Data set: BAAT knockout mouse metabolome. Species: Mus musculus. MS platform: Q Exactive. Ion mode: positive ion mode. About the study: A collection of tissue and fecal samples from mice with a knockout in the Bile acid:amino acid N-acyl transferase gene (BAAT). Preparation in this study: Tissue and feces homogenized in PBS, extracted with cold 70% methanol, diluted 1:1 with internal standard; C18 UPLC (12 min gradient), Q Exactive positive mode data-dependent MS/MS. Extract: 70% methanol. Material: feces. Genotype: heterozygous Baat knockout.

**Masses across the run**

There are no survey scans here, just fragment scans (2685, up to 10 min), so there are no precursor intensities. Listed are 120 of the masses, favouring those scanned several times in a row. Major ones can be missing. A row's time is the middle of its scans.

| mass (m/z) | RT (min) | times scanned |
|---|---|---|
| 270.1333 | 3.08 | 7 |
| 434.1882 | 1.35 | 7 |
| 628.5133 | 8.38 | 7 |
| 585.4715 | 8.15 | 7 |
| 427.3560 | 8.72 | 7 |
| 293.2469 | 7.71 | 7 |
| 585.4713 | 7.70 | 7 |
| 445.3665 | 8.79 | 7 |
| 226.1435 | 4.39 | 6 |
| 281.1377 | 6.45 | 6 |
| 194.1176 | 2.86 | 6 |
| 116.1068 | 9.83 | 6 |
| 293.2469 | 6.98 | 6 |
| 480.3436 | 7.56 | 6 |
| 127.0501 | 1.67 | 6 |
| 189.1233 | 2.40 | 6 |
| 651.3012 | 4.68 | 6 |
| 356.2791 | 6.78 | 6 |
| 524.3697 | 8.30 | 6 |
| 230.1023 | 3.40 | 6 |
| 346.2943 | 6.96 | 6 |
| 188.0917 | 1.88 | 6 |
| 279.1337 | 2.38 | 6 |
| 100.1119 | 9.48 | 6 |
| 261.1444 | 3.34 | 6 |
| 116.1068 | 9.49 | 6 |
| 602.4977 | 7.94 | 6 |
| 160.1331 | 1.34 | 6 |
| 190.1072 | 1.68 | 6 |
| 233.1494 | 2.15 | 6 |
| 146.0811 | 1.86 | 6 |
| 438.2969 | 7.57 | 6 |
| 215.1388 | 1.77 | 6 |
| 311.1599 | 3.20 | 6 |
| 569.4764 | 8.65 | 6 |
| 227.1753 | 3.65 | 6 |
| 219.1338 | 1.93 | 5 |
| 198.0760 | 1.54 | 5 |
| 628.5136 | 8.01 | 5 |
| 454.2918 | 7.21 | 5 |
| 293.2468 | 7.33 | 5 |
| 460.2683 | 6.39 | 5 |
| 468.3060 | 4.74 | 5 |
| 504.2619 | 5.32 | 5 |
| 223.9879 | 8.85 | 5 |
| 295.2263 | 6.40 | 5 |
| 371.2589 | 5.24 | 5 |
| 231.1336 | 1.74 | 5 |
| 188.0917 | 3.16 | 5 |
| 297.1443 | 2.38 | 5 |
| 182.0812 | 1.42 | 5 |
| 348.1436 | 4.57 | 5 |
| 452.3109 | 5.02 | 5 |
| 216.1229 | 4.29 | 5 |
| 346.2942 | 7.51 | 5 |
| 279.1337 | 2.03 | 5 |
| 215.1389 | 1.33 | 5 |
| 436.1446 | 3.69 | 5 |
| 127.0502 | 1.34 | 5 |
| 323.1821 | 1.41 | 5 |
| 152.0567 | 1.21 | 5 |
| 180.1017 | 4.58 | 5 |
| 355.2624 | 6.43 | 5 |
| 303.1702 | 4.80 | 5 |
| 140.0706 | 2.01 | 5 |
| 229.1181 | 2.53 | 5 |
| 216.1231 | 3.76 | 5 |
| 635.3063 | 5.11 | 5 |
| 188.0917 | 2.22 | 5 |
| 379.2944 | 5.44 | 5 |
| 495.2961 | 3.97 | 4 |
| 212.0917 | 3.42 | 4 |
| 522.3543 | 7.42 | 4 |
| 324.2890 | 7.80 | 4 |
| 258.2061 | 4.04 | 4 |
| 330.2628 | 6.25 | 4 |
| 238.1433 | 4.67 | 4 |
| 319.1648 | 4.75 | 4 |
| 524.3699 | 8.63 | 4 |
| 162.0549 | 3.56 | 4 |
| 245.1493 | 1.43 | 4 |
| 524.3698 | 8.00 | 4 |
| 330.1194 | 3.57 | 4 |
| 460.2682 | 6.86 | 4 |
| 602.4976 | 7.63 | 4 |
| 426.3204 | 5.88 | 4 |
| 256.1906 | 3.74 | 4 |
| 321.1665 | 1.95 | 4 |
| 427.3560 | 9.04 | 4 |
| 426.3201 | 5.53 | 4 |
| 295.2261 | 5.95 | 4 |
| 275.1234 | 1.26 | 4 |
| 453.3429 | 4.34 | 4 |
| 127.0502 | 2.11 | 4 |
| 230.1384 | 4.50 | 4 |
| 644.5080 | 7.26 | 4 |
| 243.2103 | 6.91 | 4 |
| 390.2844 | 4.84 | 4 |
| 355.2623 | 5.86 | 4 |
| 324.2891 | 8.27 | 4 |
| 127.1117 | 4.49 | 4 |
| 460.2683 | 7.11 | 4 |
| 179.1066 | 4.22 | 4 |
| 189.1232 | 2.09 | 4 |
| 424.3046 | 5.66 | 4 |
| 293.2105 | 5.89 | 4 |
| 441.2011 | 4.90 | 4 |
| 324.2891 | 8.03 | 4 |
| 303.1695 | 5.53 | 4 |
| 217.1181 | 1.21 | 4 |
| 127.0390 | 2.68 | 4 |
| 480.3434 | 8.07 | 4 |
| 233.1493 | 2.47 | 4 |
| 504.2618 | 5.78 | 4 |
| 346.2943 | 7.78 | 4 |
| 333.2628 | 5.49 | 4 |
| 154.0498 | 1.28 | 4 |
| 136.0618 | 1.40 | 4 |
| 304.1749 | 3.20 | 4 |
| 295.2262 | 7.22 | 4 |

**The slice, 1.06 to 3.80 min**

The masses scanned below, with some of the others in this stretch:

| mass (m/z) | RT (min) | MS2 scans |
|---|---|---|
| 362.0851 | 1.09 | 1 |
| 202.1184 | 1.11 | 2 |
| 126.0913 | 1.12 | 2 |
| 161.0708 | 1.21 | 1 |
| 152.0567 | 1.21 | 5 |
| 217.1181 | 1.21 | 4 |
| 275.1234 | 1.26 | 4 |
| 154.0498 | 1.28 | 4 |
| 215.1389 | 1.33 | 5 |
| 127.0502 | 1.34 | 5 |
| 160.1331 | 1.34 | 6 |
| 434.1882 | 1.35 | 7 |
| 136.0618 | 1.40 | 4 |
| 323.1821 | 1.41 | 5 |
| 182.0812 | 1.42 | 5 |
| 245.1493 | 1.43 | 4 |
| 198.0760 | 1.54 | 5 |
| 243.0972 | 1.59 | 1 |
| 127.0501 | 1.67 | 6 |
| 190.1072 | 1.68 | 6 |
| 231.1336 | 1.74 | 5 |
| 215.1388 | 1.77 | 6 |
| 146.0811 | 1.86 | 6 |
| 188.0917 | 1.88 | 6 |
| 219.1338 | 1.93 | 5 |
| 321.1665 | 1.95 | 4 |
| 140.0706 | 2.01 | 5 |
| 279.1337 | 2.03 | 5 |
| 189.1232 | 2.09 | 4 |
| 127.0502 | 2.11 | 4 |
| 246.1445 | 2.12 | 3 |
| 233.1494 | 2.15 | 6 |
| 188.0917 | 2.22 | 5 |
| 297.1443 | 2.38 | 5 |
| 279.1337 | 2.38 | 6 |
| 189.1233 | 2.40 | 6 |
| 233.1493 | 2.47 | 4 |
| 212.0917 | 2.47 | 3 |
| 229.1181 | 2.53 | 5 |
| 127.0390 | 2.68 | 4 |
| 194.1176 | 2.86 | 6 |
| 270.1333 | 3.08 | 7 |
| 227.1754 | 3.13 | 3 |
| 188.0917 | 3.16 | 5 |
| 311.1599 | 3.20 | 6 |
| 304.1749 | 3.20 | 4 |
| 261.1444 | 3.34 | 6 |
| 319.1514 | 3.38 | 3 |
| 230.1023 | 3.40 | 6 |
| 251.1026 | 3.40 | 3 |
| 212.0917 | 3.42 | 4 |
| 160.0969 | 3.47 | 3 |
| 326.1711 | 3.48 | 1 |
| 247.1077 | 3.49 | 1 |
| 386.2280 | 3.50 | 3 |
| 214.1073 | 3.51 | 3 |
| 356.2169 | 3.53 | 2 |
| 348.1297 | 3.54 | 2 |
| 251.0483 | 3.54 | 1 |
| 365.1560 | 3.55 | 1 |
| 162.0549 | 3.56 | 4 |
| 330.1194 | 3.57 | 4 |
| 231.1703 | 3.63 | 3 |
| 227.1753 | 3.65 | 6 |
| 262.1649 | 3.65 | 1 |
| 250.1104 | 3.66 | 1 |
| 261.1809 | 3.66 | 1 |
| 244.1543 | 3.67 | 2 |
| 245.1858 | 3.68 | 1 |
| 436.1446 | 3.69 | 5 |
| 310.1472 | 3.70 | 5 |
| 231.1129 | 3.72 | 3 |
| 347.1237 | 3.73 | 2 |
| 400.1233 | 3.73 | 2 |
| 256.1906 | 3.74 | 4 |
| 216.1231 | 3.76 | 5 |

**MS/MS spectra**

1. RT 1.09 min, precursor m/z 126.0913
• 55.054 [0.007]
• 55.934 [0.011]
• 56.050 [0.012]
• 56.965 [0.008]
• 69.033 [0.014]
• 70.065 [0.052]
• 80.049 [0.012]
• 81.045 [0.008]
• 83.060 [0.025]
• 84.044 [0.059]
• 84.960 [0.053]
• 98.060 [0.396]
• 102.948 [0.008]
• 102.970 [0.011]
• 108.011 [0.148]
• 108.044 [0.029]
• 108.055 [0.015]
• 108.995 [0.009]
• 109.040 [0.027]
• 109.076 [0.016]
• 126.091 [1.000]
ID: Ion formula probably C7H12NO+. Estimated probability 0.89.
Peak formulas, by exact mass:
  126.091 C7H12NO+ (precursor)
  98.060 C5H8NO+ (C2H4 lost)
  84.044 C4H6NO+ (C3H6 lost)
  70.065 C4H8N+ (C3H4O lost)

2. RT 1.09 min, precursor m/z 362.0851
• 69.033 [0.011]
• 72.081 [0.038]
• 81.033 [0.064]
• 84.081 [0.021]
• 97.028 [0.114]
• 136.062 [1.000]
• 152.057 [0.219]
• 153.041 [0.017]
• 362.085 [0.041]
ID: Ion formula probably C11H17N5O7P+. Estimated probability 0.57.
Peak formulas, by exact mass:
  362.085 C11H17N5O7P+ (precursor)
  152.057 C5H6N5O+
  136.062 C5H6N5+
  97.028 C5H5O2+
  81.033 C5H5O+

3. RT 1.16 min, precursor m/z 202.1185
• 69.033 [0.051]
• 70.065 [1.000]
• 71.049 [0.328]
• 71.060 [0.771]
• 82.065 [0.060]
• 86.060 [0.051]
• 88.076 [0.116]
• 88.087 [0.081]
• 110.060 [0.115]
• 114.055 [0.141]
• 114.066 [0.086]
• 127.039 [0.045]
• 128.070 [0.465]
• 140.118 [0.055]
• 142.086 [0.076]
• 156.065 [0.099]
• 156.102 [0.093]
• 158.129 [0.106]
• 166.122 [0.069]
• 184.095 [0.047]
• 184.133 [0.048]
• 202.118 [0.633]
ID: Ion C8H16N3O3+, likely [M+H]+ of C8H15N3O3; structure open. Estimated probability 0.88. Class: Carboxylic acids and derivatives.
Possible structures for C8H15N3O3 [M+H]+ (probability):
  2-Oxo-5-(3,3-dimethylguanidine-1-yl)pentanoic acid, CN(C)C(N)=NCCCC(=O)C(=O)O 0.43
  5-(3,3'-dimethylguanidino)-2-oxopentanoate, CN=C(NC)NCCCC(=O)C(=O)O 0.18
  none of these 0.39
Peak formulas, by exact mass:
  202.118 C8H16N3O3+ (precursor)
  158.129 C7H16N3O+ (CO2 lost)
  156.065 C7H10NO3+ (CH6N2 lost)
  142.086 C7H12NO2+ (CH4N2O lost)
  140.118 C7H14N3+ (CH2O3 lost)
  128.070 C6H10NO2+ (C2H6N2O lost)
  127.039 C6H7O3+ (C2H9N3 lost)
  114.066 C4H8N3O+ (C4H8O2 lost)
  114.055 C5H8NO2+ (C3H8N2O lost)
  110.060 C6H8NO+ (C2H8N2O2 lost)
  88.087 C3H10N3+ (C5H6O3 lost)
  88.076 C4H10NO+ (C4H6N2O2 lost)
  86.060 C4H8NO+ (C4H8N2O2 lost)
  82.065 C5H8N+ (C3H8N2O3 lost)
  71.060 C3H7N2+ (C5H9NO3 lost)
  71.049 C4H7O+ (C4H9N3O2 lost)
  70.065 C4H8N+ (C4H8N2O3 lost)
  69.033 C4H5O+ (C4H11N3O2 lost)

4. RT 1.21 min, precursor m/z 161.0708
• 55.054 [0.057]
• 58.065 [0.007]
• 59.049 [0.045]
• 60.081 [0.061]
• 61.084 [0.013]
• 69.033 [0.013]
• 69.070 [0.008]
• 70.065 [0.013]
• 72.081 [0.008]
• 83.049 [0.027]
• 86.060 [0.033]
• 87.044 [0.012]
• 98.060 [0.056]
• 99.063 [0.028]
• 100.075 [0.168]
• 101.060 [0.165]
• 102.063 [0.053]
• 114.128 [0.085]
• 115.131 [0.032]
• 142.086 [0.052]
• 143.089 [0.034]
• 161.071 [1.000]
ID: Fragments with one fitting formula: 83.049 C5H7O+, 69.033 C4H5O+, 55.054 C4H7+.

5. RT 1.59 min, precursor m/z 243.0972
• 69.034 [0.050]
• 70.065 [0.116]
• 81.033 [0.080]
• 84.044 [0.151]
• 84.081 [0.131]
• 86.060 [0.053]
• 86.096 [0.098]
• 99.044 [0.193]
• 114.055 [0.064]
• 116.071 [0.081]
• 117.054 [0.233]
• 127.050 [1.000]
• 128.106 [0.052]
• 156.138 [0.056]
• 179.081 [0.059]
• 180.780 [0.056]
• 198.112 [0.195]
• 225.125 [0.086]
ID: [M+H]+ of C10H14N2O5, probably Thymidine, Cc1cn(C2CC(O)C(CO)O2)c(=O)[nH]c1=O. Estimated probability 0.76. Class: Pyrimidine nucleosides.
Possible structures for C10H14N2O5 [M+H]+ (probability):
  Thymidine, Cc1cn(C2CC(O)C(CO)O2)c(=O)[nH]c1=O 0.76
  CC=C1C(=O)NC(=O)N1C1CC(O)C(CO)O1 0.04
  none of these 0.20
Peak formulas, by exact mass:
  179.081 C9H11N2O2+ (CH2O2 + H2O lost)
  128.106 C7H14NO+ (C3HNO4 lost)
  127.050 C5H7N2O2+ from *n1cc(C)c(=O)[nH]c1=O
  117.054 C5H9O3+ from *C1CC(O)C(CO)O1
  116.071 C5H10NO2+ (C5H5NO3 lost)
  114.055 C5H8NO2+ (C5H7NO3 lost)
  99.044 C5H7O2+ (C5H8N2O3 lost)
  86.096 C5H12N+ (C5H3NO5 lost)
  86.060 C4H8NO+ (C6H7NO4 lost)
  84.081 C5H10N+ (C5H5NO5 lost)
  84.044 C4H6NO+ (C6H9NO4 lost)
  81.033 C5H5O+ (C5H10N2O4 lost)
  70.065 C4H8N+ (C6H7NO5 lost)
  69.034 C4H5O+ (C6H10N2O4 lost)

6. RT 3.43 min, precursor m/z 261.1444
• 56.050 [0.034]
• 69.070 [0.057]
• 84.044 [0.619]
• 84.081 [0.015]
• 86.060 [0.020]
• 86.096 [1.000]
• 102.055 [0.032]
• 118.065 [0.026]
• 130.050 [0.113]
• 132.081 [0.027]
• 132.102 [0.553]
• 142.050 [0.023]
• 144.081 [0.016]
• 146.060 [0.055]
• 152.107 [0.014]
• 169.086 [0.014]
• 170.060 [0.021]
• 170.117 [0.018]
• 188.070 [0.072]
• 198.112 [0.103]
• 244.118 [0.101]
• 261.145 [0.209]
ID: C11H20N2O5, seen as [M+H]+. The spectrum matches gamma-Glutamylleucine, CC(C)CC(NC(=O)CCC(N)C(=O)O)C(=O)O (MSI level 2). Regioisomers cannot be ruled out by MS2. Class: Carboxylic acids and derivatives.
Peak formulas, by exact mass:
  261.145 C11H21N2O5+ (precursor)
  244.118 C11H18NO5+ (NH3 lost)
  198.112 C10H16NO3+ (CH5NO2 lost)
  170.117 C9H16NO2+ (C2H5NO3 lost)
  169.086 C9H13O3+ (C2H8N2O2 lost)
  152.107 C9H14NO+ (C2H7NO4 lost)
  142.050 C6H8NO3+ (C5H13NO2 lost)
  132.102 C6H14NO2+ (C5H7NO3 lost)
  130.050 C5H8NO3+ (C6H13NO2 lost)
  102.055 C4H8NO2+ (C7H13NO3 lost)
  86.096 C5H12N+ (C6H9NO5 lost)
  86.060 C4H8NO+ (C7H13NO4 lost)
  84.044 C4H6NO+ (C7H15NO4 lost)
  56.050 C3H6N+

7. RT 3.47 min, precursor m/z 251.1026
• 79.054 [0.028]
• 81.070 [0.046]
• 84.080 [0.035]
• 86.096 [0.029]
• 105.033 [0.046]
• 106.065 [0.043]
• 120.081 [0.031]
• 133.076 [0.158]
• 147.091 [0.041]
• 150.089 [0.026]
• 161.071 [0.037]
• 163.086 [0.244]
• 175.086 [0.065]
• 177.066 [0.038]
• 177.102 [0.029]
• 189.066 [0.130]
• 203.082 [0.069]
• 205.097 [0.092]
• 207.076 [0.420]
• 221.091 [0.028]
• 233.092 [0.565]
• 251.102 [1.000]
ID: Ion formula C12H15N2O4+; adduct and structure open. Estimated probability 1.00.
Peak formulas, by exact mass:
  251.102 C12H15N2O4+ (precursor)
  233.092 C12H13N2O3+ (H2O lost)
  221.091 C11H13N2O3+ (CH2O lost)
  207.076 C10H11N2O3+ (C2H4O lost)
  205.097 C11H13N2O2+ (CH2O2 lost)
  203.082 C11H11N2O2+ (CH4O2 lost)
  189.066 C10H9N2O2+ (C2H6O2 lost)
  177.102 C10H13N2O+ (C2H2O3 lost)
  177.066 C9H9N2O2+ (C3H6O2 lost)
  175.086 C10H11N2O+ (C2H4O3 lost)
  163.086 C9H11N2O+ (C3H4O3 lost)
  161.071 C9H9N2O+ (C3H6O3 lost)
  147.091 C9H11N2+ (C3H4O4 lost)
  133.076 C8H9N2+ (C4H6O4 lost)
  120.081 C8H10N+ (C4H5NO4 lost)
  106.065 C7H8N+ (C5H7NO4 lost)
  105.033 C7H5O+ (C5H10N2O3 lost)
  84.080 C5H10N+ (C7H5NO4 lost)
  81.070 C6H9+ (C6H6N2O4 lost)
  79.054 C6H7+ (C6H8N2O4 lost)

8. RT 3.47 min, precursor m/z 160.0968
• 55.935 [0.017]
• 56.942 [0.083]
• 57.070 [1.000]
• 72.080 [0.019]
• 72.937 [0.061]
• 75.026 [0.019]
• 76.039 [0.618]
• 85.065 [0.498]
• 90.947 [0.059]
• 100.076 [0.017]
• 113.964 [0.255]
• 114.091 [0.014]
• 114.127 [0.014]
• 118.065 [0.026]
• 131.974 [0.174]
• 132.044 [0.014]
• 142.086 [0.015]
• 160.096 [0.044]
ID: Ion C7H14NO3+, likely [M+H]+ of C7H13NO3; structure open. Estimated probability 0.99. Class: Carboxylic acids and derivatives.
Possible structures for C7H13NO3 [M+H]+ (probability):
  Gly-C5:0, CCCCC(=O)NCC(=O)O 0.30
  Isovalerylglycine, CC(C)CC(=O)NCC(=O)O 0.15
  2-methylbutyrylglycine, CCC(C)C(=O)NCC(=O)O 0.05
  none of these 0.50
Peak formulas, by exact mass:
  160.096 C7H14NO3+ (precursor)
  85.065 C5H9O+ (C2H5NO2 lost)
  76.039 C2H6NO2+ (C5H8O lost)
  57.070 C4H9+ (C3H5NO3 lost)

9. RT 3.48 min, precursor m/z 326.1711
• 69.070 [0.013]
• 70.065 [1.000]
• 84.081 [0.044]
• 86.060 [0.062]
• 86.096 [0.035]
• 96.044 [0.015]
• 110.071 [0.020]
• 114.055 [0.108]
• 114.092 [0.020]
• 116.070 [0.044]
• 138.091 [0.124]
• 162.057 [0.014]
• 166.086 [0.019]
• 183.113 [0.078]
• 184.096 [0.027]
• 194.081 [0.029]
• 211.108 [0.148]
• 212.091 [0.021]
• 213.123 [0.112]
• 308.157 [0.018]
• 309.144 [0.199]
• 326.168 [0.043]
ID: Ion C15H24N3O5+, likely [M+H]+ of C15H23N3O5; structure open. Estimated probability 0.99.
Peak formulas, by exact mass:
  326.168 C15H24N3O5+ (precursor)
  309.144 C15H21N2O5+ (NH3 lost)
  213.123 C10H17N2O3+ (C5H7NO2 lost)
  211.108 C10H15N2O3+ (C5H9NO2 lost)
  183.113 C9H15N2O2+ (C6H9NO3 lost)
  138.091 C8H12NO+ (C7H12N2O4 lost)
  116.070 C5H10NO2+
  114.055 C5H8NO2+
  86.060 C4H8NO+
  84.081 C5H10N+
  70.065 C4H8N+

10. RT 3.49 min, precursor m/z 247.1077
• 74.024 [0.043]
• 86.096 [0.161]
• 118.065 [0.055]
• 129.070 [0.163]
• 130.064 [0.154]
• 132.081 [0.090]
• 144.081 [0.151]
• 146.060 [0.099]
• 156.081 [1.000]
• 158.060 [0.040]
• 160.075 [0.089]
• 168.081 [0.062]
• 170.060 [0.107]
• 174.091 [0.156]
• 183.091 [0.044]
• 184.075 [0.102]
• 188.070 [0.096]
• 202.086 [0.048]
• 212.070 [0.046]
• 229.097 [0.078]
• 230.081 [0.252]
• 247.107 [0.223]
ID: Ion C13H15N2O3+, likely [M+H]+ of C13H14N2O3; structure open. Estimated probability 0.93.
Possible structures for C13H14N2O3 [M+H]+ (probability):
  O=C(O)C1Cc2c([nH]c3ccccc23)C(CO)N1 0.43
  2-amino-5-(1H-indol-3-yl)-4-oxopentanoic acid, NC(CC(=O)Cc1c[nH]c2ccccc12)C(=O)O 0.04
  none of these 0.53
Peak formulas, by exact mass:
  247.107 C13H15N2O3+ (precursor)
  230.081 C13H12NO3+ (NH3 lost)
  229.097 C13H13N2O2+ (H2O lost)
  212.070 C13H10NO2+ (H2O + NH3 lost)
  202.086 C12H12NO2+ (CH3NO lost)
  188.070 C11H10NO2+ (C2H5NO lost)
  184.075 C12H10NO+ (CH5NO2 lost)
  183.091 C12H11N2+ (CH2O2 + H2O lost)
  174.091 C11H12NO+ (C2H3NO2 lost)
  170.060 C11H8NO+ (C2H7NO2 lost)
  168.081 C12H10N+ (CH5NO3 lost)
  160.075 C10H10NO+ (C3H5NO2 lost)
  158.060 C10H8NO+ (C3H7NO2 lost)
  156.081 C11H10N+ (C2H5NO3 lost)
  146.060 C9H8NO+ (C4H7NO2 lost)
  144.081 C10H10N+ (C3H5NO3 lost)
  132.081 C9H10N+ (C4H5NO3 lost)
  130.064 C9H8N+ (C4H7NO3 lost)
  129.070 C10H9+ (C3H6N2O3 lost)
  118.065 C8H8N+ (C5H7NO3 lost)
  74.024 C2H4NO2+ (C11H11NO lost)

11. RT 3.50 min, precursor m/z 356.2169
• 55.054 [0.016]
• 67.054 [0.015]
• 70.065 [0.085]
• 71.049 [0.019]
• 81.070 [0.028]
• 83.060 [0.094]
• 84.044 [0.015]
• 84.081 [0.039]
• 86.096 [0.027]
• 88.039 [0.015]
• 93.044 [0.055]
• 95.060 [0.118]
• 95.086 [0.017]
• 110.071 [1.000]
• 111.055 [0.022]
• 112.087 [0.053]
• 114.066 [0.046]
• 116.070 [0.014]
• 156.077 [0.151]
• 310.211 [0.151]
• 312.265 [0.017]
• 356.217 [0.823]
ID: Ion C17H30N3O5+, likely [M+H]+ of C17H29N3O5; structure open. Estimated probability 0.88. Class: Carboxylic acids and derivatives.
Peak formulas, by exact mass:
  356.217 C17H30N3O5+ (precursor)
  310.211 C16H28N3O3+ (CH2O2 lost)
  156.077 C6H10N3O2+
  114.066 C4H8N3O+
  112.087 C5H10N3+
  110.071 C5H8N3+
  95.060 C5H7N2+
  93.044 C5H5N2+
  83.060 C4H7N2+
  70.065 C4H8N+

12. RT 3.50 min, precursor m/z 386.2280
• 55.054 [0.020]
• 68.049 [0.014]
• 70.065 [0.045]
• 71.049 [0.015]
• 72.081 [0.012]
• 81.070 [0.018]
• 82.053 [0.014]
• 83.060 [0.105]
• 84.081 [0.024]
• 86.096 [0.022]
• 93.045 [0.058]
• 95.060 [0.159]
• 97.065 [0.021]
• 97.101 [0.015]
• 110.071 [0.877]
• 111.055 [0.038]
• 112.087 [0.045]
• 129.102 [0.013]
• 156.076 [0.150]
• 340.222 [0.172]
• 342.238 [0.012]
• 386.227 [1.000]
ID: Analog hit: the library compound | CCCCCC(C)NC(Cc1cnc[nH]1)C(=O)O | [M+H]+ | delta +132.0423 | +C5H8O4. 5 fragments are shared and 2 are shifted. That gives C18H31N3O6 ([M+H]+). Treat the relationship as a lead only.
Peak formulas, by exact mass:
  386.227 C18H32N3O6+ (precursor)
  342.238 C17H32N3O4+ (CO2 lost)
  340.222 C17H30N3O4+ (CH2O2 lost)
  156.076 C6H10N3O2+
  112.087 C5H10N3+
  110.071 C5H8N3+
  95.060 C5H7N2+
  93.045 C5H5N2+
  83.060 C4H7N2+

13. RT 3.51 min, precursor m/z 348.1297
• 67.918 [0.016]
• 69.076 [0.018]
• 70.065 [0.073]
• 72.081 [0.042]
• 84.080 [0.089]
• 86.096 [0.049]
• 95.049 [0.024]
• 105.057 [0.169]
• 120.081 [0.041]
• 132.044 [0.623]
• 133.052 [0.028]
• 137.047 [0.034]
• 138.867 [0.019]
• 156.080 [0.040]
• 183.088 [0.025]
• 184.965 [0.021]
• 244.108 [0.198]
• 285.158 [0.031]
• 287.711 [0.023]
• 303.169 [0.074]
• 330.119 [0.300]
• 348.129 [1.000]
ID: Ion formula C15H18N5O5+; adduct and structure open. Another ion of the same compound would help confirm this. Estimated probability 0.91.
Peak formulas, by exact mass:
  348.129 C15H18N5O5+ (precursor)
  330.119 C15H16N5O4+ (H2O lost)
  244.108 C13H14N3O2+ (C2H4N2O3 lost)
  183.088 C7H11N4O2+ (C8H7NO3 lost)
  156.080 C11H10N+ (C4H8N4O5 lost)
  133.052 C6H5N4+
  132.044 C8H6NO+
  120.081 C8H10N+
  105.057 C7H7N+•
  86.096 C5H12N+
  84.080 C5H10N+
  72.081 C4H10N+
  70.065 C4H8N+

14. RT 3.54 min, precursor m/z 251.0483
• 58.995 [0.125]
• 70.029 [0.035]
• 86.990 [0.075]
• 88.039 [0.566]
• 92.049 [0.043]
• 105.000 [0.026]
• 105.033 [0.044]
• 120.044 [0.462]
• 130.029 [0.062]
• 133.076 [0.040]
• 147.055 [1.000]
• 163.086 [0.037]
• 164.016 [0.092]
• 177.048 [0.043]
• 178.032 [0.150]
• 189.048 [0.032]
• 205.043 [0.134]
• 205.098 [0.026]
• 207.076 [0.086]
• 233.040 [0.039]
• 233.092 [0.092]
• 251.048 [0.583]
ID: Ion C11H11N2O3S+, likely [M+H]+ of C11H10N2O3S; structure open. Estimated probability 0.97.
Possible structures for C11H10N2O3S [M+H]+ (probability):
  O=C(O)C1CSC2(N1)C(=O)Nc1ccccc12 0.26
  O=C(O)C1CSC2Nc3ccccc3C(=O)N21 (in silico) 0.09
  none of these 0.65
Peak formulas, by exact mass:
  251.048 C11H11N2O3S+ (precursor)
  207.076 C10H11N2O3+ (CS lost)
  205.043 C10H9N2OS+ (CH2O2 lost)
  178.032 C9H8NOS+ (C2H3NO2 lost)
  177.048 C9H9N2S+ (C2H2O3 lost)
  164.016 C8H6NOS+ (C3H5NO2 lost)
  147.055 C8H7N2O+ (C3H4O2S lost)
  120.044 C7H6NO+ (C4H5NO2S lost)
  105.033 C7H5O+ (C4H6N2O2S lost)
  92.049 C6H6N+ (C5H5NO3S lost)
  88.039 C3H6NO2+ (C8H5NOS lost)
  86.990 C3H3OS+ (C8H8N2O2 lost)
  58.995 C2H3S+ (C9H8N2O3 lost)

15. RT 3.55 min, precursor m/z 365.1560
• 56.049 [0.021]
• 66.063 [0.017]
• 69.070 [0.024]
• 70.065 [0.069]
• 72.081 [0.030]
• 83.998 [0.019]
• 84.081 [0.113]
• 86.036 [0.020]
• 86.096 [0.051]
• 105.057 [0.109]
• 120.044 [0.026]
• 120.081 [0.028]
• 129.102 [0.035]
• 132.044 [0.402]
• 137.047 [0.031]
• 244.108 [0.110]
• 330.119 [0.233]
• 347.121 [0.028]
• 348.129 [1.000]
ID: Ion formula C15H21N6O5+; adduct and structure open. Estimated probability 0.94.
Peak formulas, by exact mass:
  348.129 C15H18N5O5+ (NH3 lost)
  330.119 C15H16N5O4+ (H2O + NH3 lost)
  244.108 C13H14N3O2+ (C2H7N3O3 lost)
  132.044 C8H6NO+
  105.057 C7H7N+•
  86.096 C5H12N+
  84.081 C5H10N+
  70.065 C4H8N+

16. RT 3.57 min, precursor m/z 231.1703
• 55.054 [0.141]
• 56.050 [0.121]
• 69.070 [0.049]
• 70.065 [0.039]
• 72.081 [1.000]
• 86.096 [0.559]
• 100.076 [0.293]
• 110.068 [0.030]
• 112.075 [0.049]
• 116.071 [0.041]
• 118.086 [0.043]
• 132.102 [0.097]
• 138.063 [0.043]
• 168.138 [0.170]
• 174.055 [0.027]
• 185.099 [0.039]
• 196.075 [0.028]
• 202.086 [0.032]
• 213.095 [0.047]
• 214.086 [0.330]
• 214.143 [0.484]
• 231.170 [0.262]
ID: Ion C11H23N2O3+, likely [M+H]+ of C11H22N2O3; structure open. Estimated probability 0.96. Class: Carboxylic acids and derivatives.
Possible structures for C11H22N2O3 [M+H]+ (probability):
  Valylleucine, CC(C)CC(NC(=O)C(N)C(C)C)C(=O)O 0.15
  ValylIsoleucine, CCC(C)C(NC(=O)C(N)C(C)C)C(=O)O 0.09
  none of these 0.76
Peak formulas, by exact mass:
  231.170 C11H23N2O3+ (precursor)
  214.143 C11H20NO3+ (NH3 lost)
  168.138 C10H18NO+ (CH5NO2 lost)
  132.102 C6H14NO2+ (C5H9NO lost)
  118.086 C5H12NO2+ (C6H11NO lost)
  116.071 C5H10NO2+ (C6H13NO lost)
  112.075 C6H10NO+ (C5H13NO2 lost)
  100.076 C5H10NO+ (C6H13NO2 lost)
  86.096 C5H12N+ (C6H11NO3 lost)
  72.081 C4H10N+ (C7H13NO3 lost)
  69.070 C5H9+ (C6H14N2O3 lost)
  56.050 C3H6N+ (C8H17NO3 lost)
  55.054 C4H7+ (C7H16N2O3 lost)

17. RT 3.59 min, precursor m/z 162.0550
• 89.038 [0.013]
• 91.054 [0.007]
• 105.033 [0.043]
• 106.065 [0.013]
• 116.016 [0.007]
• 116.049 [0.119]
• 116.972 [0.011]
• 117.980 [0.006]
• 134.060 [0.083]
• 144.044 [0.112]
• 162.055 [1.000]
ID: Ion C9H8NO2+, likely [M+H]+ of C9H7NO2; structure open. Estimated probability 0.96. Class: Quinolines and derivatives.
Possible structures for C9H7NO2 [M+H]+ (probability):
  Quinoline-4,8-diol, Oc1ccnc2c(O)cccc12 0.06
  quinoline-2,6-diol, Oc1ccc2nc(O)ccc2c1 0.05
  1,5-isoquinolinediol, O=c1[nH]ccc2c(O)cccc12 0.04
  4,6-Dihydroxyquinoline, O=c1cc[nH]c2ccc(O)cc12 0.04
  none of these 0.81
Peak formulas, by exact mass:
  162.055 C9H8NO2+ (precursor)
  144.044 C9H6NO+ (H2O lost)
  134.060 C8H8NO+ (CO lost)
  116.049 C8H6N+ (CH2O2 lost)
  106.065 C7H8N+ (C2O2 lost)
  105.033 C7H5O+ (C2H3NO lost)
  91.054 C7H7+ (C2HNO2 lost)
  89.038 C7H5+ (C2H3NO2 lost)

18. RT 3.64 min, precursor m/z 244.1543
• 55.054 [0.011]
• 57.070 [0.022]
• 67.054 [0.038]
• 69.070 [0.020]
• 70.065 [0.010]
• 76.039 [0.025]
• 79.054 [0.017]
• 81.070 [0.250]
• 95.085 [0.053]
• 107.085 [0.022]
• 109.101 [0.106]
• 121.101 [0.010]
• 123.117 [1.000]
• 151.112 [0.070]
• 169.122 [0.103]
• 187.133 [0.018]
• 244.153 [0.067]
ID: Ion formula C12H22NO4+; adduct and structure open. Estimated probability 0.99. Class: Carboxylic acids and derivatives.
Peak formulas, by exact mass:
  244.153 C12H22NO4+ (precursor)
  169.122 C10H17O2+ (C2H5NO2 lost)
  151.112 C10H15O+ (C2H7NO3 lost)
  123.117 C9H15+ (C3H7NO4 lost)
  109.101 C8H13+ (C4H9NO4 lost)
  95.085 C7H11+ (C5H11NO4 lost)
  81.070 C6H9+ (C6H13NO4 lost)

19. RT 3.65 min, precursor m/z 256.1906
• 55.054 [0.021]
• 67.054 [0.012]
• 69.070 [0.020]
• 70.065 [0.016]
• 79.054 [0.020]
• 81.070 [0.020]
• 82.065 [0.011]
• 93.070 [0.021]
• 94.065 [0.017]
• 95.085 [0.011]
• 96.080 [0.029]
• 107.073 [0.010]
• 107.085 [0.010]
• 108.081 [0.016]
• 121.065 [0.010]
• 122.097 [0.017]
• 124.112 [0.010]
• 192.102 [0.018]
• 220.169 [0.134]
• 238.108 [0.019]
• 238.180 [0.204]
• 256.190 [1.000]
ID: Ion formula C14H26NO3+; adduct and structure open. Estimated probability 1.00.
Peak formulas, by exact mass:
  256.190 C14H26NO3+ (precursor)
  238.180 C14H24NO2+ (H2O lost)
  220.169 C14H22NO+ (2 H2O lost)
  124.112 C8H14N+ (C6H12O3 lost)
  122.097 C8H12N+ (C6H14O3 lost)
  121.065 C8H9O+
  108.081 C7H10N+ (C7H16O3 lost)
  107.085 C8H11+ (C6H15NO3 lost)
  96.080 C6H10N+ (C8H16O3 lost)
  95.085 C7H11+ (C7H15NO3 lost)
  94.065 C6H8N+ (C8H18O3 lost)
  93.070 C7H9+ (C7H17NO3 lost)
  82.065 C5H8N+ (C9H18O3 lost)
  81.070 C6H9+ (C8H17NO3 lost)
  79.054 C6H7+ (C8H19NO3 lost)
  70.065 C4H8N+ (C10H18O3 lost)
  69.070 C5H9+ (C9H17NO3 lost)
  67.054 C5H7+ (C9H19NO3 lost)
  55.054 C4H7+

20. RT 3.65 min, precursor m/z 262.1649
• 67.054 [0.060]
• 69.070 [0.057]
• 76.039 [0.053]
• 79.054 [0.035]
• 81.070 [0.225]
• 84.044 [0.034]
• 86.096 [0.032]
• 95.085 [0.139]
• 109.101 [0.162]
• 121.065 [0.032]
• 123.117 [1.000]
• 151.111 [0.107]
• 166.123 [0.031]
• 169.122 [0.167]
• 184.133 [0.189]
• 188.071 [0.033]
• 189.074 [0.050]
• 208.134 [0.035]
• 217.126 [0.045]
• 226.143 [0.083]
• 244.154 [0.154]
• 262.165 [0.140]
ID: Ion formula probably C12H24NO5+. Estimated probability 0.78.
Peak formulas, by exact mass:
  262.165 C12H24NO5+ (precursor)
  244.154 C12H22NO4+ (H2O lost)
  226.143 C12H20NO3+ (2 H2O lost)
  184.133 C10H18NO2+ (C2H6O3 lost)
  169.122 C10H17O2+ (C2H7NO3 lost)
  151.111 C10H15O+
  123.117 C9H15+ (C3H9NO5 lost)
  109.101 C8H13+ (C4H11NO5 lost)
  95.085 C7H11+ (C5H13NO5 lost)
  81.070 C6H9+ (C6H15NO5 lost)
  76.039 C2H6NO2+ (C10H18O3 lost)
  69.070 C5H9+ (C7H15NO5 lost)
  67.054 C5H7+ (C7H17NO5 lost)

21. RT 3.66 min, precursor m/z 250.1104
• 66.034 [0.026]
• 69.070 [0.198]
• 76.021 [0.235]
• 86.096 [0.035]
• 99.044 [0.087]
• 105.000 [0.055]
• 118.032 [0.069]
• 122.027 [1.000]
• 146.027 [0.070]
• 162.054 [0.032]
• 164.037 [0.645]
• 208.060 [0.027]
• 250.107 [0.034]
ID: Ion formula C10H20NO4S+; adduct and structure open. Estimated probability 0.98. Class: Carboxylic acids and derivatives.
Peak formulas, by exact mass:
  164.037 C5H10NO3S+ (C5H10O lost)
  146.027 C5H8NO2S+ (C5H12O2 lost)
  122.027 C3H8NO2S+ (C7H12O2 lost)
  118.032 C4H8NOS+ (C6H12O3 lost)
  105.000 C3H5O2S+ (C7H15NO2 lost)
  99.044 C5H7O2+ (C5H13NO2S lost)
  76.021 C2H6NS+ (C8H14O4 lost)
  69.070 C5H9+ (C5H11NO4S lost)

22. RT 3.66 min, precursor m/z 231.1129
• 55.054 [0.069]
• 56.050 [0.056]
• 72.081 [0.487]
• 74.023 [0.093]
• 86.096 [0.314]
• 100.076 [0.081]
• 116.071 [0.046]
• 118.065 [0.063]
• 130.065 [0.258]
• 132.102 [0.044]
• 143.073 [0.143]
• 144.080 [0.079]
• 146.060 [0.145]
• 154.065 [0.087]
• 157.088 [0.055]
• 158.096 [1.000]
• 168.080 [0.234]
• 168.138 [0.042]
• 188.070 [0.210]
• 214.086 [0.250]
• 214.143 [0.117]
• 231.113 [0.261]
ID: C13H14N2O2, [M+H]+: Tetrahydroharman-3-carboxylic acid or an isomer (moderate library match). c1cccc2c3c([nH]c12)C(C)NC(C(=O)O)C3. Belongs to Alkaloids and derivatives / Harmala alkaloids.
Peak formulas, by exact mass:
  231.113 C13H15N2O2+ (precursor)
  214.086 C13H12NO2+ (NH3 lost)
  188.070 C11H10NO2+ (C2H5N lost)
  168.080 C12H10N+ (CH5NO2 lost)
  158.096 C11H12N+ (C2H3NO2 lost)
  154.065 C11H8N+ (C2H7NO2 lost)
  146.060 C9H8NO+ (C4H7NO lost)
  144.080 C10H10N+ (C3H5NO2 lost)
  143.073 C10H9N+•
  130.065 C9H8N+ (C4H7NO2 lost)
  118.065 C8H8N+ (C5H7NO2 lost)
  74.023 C2H4NO2+ (C11H11N lost)
  56.050 C3H6N+ (C10H9NO2 lost)

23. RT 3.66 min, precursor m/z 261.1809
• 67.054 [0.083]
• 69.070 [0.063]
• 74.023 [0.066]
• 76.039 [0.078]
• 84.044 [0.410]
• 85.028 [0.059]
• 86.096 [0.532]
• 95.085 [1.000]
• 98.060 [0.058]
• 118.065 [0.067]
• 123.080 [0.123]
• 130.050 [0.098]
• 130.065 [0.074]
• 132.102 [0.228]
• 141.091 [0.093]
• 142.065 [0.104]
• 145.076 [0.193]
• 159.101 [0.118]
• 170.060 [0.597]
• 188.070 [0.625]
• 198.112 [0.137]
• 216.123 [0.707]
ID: Losses from the precursor: C2H7N to 216.123. Fragments with one fitting formula: 159.101 C8H15O3+, 141.091 C8H13O2+, 132.102 C6H14NO2+, 130.050 C5H8NO3+, 123.080 C8H11O+, 98.060 C5H8NO+, 95.085 C7H11+, 86.096 C5H12N+, 85.028 C4H5O2+, 84.044 C4H6NO+, 76.039 C2H6NO2+, 74.023 C2H4NO2+, 69.070 C5H9+, 67.054 C5H7+.

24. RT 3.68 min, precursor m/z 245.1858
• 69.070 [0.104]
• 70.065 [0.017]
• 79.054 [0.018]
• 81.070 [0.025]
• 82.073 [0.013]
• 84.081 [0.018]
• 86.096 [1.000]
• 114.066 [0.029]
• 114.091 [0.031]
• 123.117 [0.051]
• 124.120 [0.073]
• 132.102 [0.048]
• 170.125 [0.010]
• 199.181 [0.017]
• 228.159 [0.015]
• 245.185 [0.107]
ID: Ion C12H25N2O3+, likely [M+H]+ of C12H24N2O3; structure open. Estimated probability 0.98. Class: Carboxylic acids and derivatives.
Possible structures for C12H24N2O3 [M+H]+ (probability):
  2-(6-aminohexanoylamino)-3-methylpentanoic acid, CCC(C)C(NC(=O)CCCCCN)C(=O)O 0.15
  2-(6-aminohexanoylamino)-4-methylpentanoic acid, CC(C)CC(NC(=O)CCCCCN)C(=O)O 0.11
  Leucylleucine, CC(C)CC(N)C(=O)NC(CC(C)C)C(=O)O 0.03
  none of these 0.71
Peak formulas, by exact mass:
  245.185 C12H25N2O3+ (precursor)
  132.102 C6H14NO2+ (C6H11NO lost)
  123.117 C9H15+ (C3H10N2O3 lost)
  86.096 C5H12N+ (C7H13NO3 lost)
  69.070 C5H9+ (C7H16N2O3 lost)

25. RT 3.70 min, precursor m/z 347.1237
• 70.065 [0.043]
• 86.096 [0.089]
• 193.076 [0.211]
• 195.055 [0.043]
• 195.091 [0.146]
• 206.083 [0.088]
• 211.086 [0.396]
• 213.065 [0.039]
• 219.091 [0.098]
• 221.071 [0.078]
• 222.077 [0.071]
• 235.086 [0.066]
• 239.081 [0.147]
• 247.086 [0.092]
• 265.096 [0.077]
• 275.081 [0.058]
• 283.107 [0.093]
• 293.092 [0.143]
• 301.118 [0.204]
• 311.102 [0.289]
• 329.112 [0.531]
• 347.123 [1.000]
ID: Ion C17H19N2O6+, likely [M+H]+ of C17H18N2O6; structure open. Estimated probability 0.90.
Possible structures for C17H18N2O6 [M+H]+ (probability):
  O=C(O)c1cc2c([nH]c3ccccc32)c(C(O)CC(O)C(O)CO)n1 (in silico) 0.18
  none of these 0.82
Peak formulas, by exact mass:
  347.123 C17H19N2O6+ (precursor)
  329.112 C17H17N2O5+ (H2O lost)
  311.102 C17H15N2O4+ (2 H2O lost)
  301.118 C16H17N2O4+ (CH2O2 lost)
  293.092 C17H13N2O3+ (3 H2O lost)
  283.107 C16H15N2O3+ (CH2O2 + H2O lost)
  275.081 C17H11N2O2+
  265.096 C16H13N2O2+
  247.086 C16H11N2O+
  239.081 C14H11N2O2+ (C3H8O4 lost)
  235.086 C15H11N2O+
  222.077 C14H10N2O+•
  221.071 C14H9N2O+
  219.091 C15H11N2+
  213.065 C12H9N2O2+ (C5H10O4 lost)
  211.086 C13H11N2O+ (C4H8O5 lost)
  206.083 C14H10N2+•
  195.091 C13H11N2+ (C4H8O6 lost)
  195.055 C12H7N2O+ (C5H12O5 lost)
  193.076 C13H9N2+ (C4H10O6 lost)
  86.096 C5H12N+
  70.065 C4H8N+

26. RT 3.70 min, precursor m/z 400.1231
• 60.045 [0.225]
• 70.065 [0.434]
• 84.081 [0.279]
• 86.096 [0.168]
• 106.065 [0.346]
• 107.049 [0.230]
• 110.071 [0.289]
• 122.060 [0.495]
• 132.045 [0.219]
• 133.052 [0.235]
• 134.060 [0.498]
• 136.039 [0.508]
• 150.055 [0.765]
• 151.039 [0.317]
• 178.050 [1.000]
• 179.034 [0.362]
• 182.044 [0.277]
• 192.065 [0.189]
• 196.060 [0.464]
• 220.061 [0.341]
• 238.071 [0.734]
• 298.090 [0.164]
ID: Ion formula C17H22NO10+; adduct and structure open. Estimated probability 1.00.
Peak formulas, by exact mass:
  298.090 C13H16NO7+ (C4H6O3 lost)
  238.071 C11H12NO5+ (C6H10O5 lost)
  220.061 C11H10NO4+ (C6H12O6 lost)
  196.060 C9H10NO4+
  192.065 C10H10NO3+
  182.044 C8H8NO4+
  179.034 C9H7O4+
  178.050 C9H8NO3+
  151.039 C8H7O3+
  150.055 C8H8NO2+
  136.039 C7H6NO2+
  134.060 C8H8NO+
  133.052 C8H7NO+•
  132.045 C8H6NO+
  122.060 C7H8NO+
  107.049 C7H7O+
  106.065 C7H8N+
  86.096 C5H12N+
  84.081 C5H10N+
  70.065 C4H8N+
  60.045 C2H6NO+

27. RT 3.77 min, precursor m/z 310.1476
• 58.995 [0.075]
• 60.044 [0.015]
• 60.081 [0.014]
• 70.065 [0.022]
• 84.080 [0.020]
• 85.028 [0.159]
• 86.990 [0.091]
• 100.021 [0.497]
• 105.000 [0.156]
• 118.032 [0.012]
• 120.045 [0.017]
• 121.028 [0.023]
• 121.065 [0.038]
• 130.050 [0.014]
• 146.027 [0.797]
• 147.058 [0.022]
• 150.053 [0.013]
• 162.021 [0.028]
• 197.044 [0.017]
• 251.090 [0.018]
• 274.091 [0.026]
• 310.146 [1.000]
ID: Formula candidates: C16H24NO3S+ 0.16. Fragments with one fitting formula: 85.028 C4H5O2+.

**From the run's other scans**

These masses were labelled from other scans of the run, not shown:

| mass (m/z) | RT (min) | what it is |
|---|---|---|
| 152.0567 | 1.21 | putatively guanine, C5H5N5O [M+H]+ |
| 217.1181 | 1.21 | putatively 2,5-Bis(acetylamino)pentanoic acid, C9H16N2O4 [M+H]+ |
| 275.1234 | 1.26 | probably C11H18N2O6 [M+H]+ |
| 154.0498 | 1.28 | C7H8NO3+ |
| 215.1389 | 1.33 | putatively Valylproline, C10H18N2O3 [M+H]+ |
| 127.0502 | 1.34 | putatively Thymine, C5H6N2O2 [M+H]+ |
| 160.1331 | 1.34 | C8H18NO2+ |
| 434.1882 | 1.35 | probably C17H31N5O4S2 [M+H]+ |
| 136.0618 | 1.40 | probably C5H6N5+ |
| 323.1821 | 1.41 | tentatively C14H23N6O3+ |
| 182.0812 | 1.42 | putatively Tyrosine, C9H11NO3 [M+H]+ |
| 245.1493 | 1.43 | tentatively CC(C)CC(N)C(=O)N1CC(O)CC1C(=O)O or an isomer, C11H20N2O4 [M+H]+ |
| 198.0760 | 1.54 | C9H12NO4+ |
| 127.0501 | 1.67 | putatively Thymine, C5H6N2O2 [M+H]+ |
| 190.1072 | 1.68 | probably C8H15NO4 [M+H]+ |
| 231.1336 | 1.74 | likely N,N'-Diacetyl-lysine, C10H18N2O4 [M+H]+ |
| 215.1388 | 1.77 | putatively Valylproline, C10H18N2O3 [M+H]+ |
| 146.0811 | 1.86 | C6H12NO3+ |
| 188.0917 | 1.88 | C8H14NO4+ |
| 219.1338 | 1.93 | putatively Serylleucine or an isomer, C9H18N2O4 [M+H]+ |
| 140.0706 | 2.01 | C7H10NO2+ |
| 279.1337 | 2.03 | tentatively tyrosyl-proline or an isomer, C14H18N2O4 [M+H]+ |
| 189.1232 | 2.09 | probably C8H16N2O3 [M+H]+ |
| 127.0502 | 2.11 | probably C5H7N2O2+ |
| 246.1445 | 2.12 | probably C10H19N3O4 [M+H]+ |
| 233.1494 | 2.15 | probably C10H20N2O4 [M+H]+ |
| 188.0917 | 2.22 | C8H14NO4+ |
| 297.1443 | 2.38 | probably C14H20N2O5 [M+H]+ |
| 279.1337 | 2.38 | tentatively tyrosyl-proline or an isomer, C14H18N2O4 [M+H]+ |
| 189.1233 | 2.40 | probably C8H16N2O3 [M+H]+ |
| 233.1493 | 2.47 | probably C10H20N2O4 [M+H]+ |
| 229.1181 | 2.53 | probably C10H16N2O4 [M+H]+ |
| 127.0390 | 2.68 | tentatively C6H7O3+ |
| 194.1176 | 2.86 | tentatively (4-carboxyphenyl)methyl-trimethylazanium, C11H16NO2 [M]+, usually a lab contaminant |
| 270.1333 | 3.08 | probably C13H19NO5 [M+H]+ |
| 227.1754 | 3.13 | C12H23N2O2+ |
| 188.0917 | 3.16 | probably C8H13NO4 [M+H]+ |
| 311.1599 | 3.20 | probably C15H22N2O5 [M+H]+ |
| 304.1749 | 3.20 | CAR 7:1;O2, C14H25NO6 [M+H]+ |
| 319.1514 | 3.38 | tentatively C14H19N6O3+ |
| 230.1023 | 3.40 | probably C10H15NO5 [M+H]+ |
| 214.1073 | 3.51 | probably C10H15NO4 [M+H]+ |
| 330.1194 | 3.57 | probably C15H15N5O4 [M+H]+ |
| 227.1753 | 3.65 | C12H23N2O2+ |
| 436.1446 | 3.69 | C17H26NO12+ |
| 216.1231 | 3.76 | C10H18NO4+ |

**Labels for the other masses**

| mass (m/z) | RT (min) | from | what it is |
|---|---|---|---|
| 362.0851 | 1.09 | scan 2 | tentatively C11H17N5O7P+ |
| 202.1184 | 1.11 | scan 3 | probably C8H15N3O3 [M+H]+ |
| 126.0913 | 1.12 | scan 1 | tentatively C7H12NO+ |
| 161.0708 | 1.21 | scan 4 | no label |
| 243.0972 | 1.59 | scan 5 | likely Thymidine, C10H14N2O5 [M+H]+ |
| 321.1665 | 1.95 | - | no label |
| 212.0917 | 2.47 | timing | probably [M+H-NH3]+ of the molecule that gives 229.1181 (C10H16N2O4) |
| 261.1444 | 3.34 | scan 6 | putatively gamma-Glutamylleucine or an isomer, C11H20N2O5 [M+H]+ |
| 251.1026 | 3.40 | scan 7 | C12H15N2O4+ |
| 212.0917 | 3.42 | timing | probably [M+H-H2O]+ of the molecule that gives 230.1023 (C10H15NO5) |
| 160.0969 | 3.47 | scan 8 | probably C7H13NO3 [M+H]+ |
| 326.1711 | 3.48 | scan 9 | probably C15H23N3O5 [M+H]+ |
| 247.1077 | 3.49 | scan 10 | probably C13H14N2O3 [M+H]+ |
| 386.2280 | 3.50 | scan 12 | probably C18H31N3O6 [M+H]+ |
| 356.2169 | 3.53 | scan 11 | probably C17H29N3O5 [M+H]+ |
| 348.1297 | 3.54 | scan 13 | probably C15H18N5O5+ |
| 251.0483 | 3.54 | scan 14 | probably C11H10N2O3S [M+H]+ |
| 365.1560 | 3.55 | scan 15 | C15H21N6O5+ |
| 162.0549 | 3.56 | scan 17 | probably C9H7NO2 [M+H]+ |
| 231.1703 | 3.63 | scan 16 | probably C11H22N2O3 [M+H]+ |
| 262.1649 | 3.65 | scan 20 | tentatively C12H24NO5+ |
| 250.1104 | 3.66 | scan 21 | C10H20NO4S+ |
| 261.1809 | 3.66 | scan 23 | no label |
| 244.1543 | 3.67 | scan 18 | C12H22NO4+ |
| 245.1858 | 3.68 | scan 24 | probably C12H24N2O3 [M+H]+ |
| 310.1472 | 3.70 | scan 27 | no label |
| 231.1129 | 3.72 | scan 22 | tentatively Tetrahydroharman-3-carboxylic acid or an isomer, C13H14N2O2 [M+H]+ |
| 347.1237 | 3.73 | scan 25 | probably C17H18N2O6 [M+H]+ |
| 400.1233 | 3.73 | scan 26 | C17H22NO10+ |
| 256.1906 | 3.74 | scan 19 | C14H26NO3+ |

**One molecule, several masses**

- At 2.53 min, 2 masses probably come from one molecule, C10H16N2O4: 229.1181 [M+H]+ and 212.0917 [M+H-NH3]+.
- At 3.40 min, 2 masses probably come from one molecule, C10H15NO5: 230.1023 [M+H]+ and 212.0917 [M+H-H2O]+.